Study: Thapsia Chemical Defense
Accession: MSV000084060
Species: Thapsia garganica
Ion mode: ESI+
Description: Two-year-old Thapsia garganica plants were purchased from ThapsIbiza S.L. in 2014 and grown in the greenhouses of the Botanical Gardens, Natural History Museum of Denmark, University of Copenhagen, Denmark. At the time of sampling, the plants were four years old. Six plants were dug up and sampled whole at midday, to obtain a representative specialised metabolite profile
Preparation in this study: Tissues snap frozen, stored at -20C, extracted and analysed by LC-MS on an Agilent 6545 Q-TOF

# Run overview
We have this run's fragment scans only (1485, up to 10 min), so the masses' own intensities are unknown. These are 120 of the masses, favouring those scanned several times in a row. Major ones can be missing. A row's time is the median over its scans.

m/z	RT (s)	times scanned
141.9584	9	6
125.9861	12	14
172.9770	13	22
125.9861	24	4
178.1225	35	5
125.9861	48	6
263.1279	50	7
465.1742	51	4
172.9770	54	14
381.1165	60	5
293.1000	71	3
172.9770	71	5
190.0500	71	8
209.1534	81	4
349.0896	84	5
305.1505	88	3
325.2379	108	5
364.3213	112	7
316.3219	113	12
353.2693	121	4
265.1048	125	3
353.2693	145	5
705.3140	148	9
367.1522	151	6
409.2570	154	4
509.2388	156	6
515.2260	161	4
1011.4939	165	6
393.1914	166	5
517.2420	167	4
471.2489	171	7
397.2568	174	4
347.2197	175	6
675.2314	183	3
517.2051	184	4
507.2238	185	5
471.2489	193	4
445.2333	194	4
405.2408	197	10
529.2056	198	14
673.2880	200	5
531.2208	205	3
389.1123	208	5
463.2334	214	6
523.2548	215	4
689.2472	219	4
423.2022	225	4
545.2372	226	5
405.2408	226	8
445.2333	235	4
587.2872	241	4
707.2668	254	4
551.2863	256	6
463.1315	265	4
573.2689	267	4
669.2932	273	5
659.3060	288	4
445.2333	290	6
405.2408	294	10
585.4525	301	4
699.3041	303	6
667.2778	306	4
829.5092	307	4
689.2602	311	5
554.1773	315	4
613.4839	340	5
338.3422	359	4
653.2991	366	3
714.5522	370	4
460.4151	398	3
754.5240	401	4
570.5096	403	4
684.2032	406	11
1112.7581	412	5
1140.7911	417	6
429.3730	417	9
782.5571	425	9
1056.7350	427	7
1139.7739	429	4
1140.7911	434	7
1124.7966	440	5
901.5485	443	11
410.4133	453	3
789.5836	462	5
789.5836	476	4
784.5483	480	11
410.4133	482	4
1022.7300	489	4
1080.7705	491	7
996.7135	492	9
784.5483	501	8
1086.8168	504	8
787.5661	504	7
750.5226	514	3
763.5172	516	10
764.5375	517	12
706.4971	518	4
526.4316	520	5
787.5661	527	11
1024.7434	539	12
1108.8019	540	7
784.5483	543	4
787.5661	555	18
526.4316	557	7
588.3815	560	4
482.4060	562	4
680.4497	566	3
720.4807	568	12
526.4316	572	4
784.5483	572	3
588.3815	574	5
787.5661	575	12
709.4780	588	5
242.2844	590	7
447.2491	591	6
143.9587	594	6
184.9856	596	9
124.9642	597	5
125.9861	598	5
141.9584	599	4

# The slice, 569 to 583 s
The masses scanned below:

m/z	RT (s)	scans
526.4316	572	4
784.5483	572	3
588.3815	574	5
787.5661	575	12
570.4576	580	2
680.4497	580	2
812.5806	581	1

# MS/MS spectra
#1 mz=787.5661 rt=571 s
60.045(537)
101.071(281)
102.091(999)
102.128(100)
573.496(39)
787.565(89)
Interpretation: By mass alone: 102.128 C6H16N+, 101.071 C4H9N2O+, 60.045 C2H6NO+. No confident formula. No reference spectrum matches.

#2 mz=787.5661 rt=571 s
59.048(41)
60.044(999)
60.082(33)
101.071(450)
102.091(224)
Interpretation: By mass alone: 101.071 C4H9N2O+, 60.044 C2H6NO+. No confident formula. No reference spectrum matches.

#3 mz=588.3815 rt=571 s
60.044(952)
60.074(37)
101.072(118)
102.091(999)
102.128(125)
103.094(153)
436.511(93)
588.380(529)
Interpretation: By mass alone: 102.128 C6H16N+, 60.044 C2H6NO+. Formula candidates: C34H55NO5P+ 0.08. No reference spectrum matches.

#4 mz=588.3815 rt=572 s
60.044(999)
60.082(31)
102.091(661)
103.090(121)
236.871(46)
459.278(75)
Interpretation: By mass alone: 60.044 C2H6NO+. Formula candidates: C34H55NO5P+ 0.09. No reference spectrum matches.

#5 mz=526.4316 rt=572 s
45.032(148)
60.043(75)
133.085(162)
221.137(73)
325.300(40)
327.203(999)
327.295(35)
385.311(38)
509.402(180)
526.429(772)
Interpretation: Ion formula C27H60NO8+; adduct and structure open. This scan alone may not settle the call.

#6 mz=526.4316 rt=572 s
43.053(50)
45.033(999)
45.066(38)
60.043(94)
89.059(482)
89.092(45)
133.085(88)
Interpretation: Tentative composition C27H60NO8+. This scan alone may not settle the call.
Fragment ions: 45.033 C2H5O+; 43.053 C3H7+
Structure candidates for C27H56O8 [M+NH4]+, most likely first: CCCCCCCCCCCCCOCCOCCOCCOCCOCCOCCOCCO 10%; CCCCCCCCCCCC(C)OCCOCCOCCOCCOCCOCCOCCO (in silico) 3%; something else 87%

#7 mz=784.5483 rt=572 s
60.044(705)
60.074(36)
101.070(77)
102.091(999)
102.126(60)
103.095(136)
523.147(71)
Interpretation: By mass alone: 101.070 C4H9N2O+, 60.044 C2H6NO+. No confident formula. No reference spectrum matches.

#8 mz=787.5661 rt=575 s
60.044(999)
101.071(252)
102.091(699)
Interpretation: By mass alone: 101.071 C4H9N2O+, 60.044 C2H6NO+. No confident formula. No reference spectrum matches.

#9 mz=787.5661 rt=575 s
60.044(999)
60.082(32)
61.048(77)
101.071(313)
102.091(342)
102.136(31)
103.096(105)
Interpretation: By mass alone: 101.071 C4H9N2O+, 60.044 C2H6NO+. No confident formula. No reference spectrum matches.

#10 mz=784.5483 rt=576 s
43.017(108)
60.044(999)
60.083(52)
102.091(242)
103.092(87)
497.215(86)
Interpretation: Tentative composition C43H79NO9P+.
Fragment ions: 102.091 C5H12NO+; 60.044 C2H6NO+; 43.017 C2H3O+

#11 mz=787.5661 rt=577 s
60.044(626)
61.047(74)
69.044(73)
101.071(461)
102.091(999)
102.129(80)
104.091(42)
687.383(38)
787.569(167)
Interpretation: By mass alone: 101.071 C4H9N2O+, 69.044 C3H5N2+, 60.044 C2H6NO+. No confident formula. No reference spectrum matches.

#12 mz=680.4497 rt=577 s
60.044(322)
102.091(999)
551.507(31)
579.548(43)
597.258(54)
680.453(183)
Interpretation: Tentative composition C34H67NO10P+. This scan alone may not settle the call.

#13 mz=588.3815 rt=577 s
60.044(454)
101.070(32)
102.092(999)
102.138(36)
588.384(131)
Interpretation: By mass alone: 102.092 C5H12NO+, 60.044 C2H6NO+. No confident formula. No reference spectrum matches.

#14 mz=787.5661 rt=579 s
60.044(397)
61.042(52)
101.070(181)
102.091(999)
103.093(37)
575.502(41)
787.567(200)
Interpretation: By mass alone: 101.070 C4H9N2O+, 60.044 C2H6NO+. No confident formula. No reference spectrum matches.

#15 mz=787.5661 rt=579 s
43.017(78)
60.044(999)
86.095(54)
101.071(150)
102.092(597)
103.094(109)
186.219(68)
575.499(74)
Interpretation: By mass alone: 102.092 C5H12NO+, 101.071 C4H9N2O+, 60.044 C2H6NO+, 43.017 C2H3O+. No confident formula. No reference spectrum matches.

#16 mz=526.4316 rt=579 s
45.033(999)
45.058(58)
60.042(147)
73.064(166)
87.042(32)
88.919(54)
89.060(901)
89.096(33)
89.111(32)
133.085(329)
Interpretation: Tentative composition C27H60NO8+. Likely class: Organooxygen compounds.
Fragment ions: 73.064 C4H9O+; 45.033 C2H5O+
Structure candidates for C27H56O8 [M+NH4]+, most likely first: CCCCCCCCCCCCCOCCOCCOCCOCCOCCOCCOCCO 21%; something else 79%

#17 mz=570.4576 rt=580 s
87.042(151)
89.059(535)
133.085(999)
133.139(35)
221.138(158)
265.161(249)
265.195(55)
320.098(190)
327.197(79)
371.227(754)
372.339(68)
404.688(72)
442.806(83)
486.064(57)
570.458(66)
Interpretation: Ion C29H64NO9+, likely [M+NH4]+ of C29H60O9; structure open. Likely class: Organooxygen compounds.
Fragment ions: 570.458 C29H64NO9+ precursor; 371.227 C16H35O9+; 265.195 C20H25+; 221.138 C10H21O5+; 133.085 C6H13O3+; 89.059 C4H9O2+
Structure candidates for C29H60O9 [M+NH4]+, most likely first: CCCCCCCCCCCC(C)OCCOCCOCCOCCOCCOCCOCCOCCO 26%; CCCCCCCCCCCCCOCCOCCOCCOCCOCCOCCOCCOCCO 14%; CCCCCCCCCCC(CC)OCCOCCOCCOCCOCCOCCOCCOCCO (in silico) 4%; CCCCCCC(CCCCCC)OCCOCCOCCOCCOCCOCCOCCOCCO (in silico) 3%; something else 53%

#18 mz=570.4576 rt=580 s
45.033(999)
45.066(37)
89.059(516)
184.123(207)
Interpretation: Tentative composition C29H64NO9+.
Fragment ions: 89.059 C4H9O2+; 45.033 C2H5O+
Structure candidates for C29H60O9 [M+NH4]+, most likely first: CCCCCCCCCCCCCOCCOCCOCCOCCOCCOCCOCCOCCO 18%; CC(C)CCCCCCCCCCOCCOCCOCCOCCOCCOCCOCCOCCO 3%; something else 79%

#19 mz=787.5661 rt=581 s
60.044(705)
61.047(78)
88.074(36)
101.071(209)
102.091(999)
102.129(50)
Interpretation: By mass alone: 101.071 C4H9N2O+, 60.044 C2H6NO+. No confident formula. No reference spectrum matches.

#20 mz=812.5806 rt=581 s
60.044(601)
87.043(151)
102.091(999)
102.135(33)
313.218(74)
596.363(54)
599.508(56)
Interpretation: By mass alone: 87.043 C4H7O2+, 60.044 C2H6NO+. No confident formula. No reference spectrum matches.

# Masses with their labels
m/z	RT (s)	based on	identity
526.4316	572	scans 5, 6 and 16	probably C27H60NO8+
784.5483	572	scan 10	tentatively C43H79NO9P+
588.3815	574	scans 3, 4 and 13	unknown
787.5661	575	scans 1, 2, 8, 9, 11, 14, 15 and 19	unknown
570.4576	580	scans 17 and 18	probably C29H60O9 [M+NH4]+
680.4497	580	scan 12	tentatively C34H67NO10P+
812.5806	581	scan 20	unknown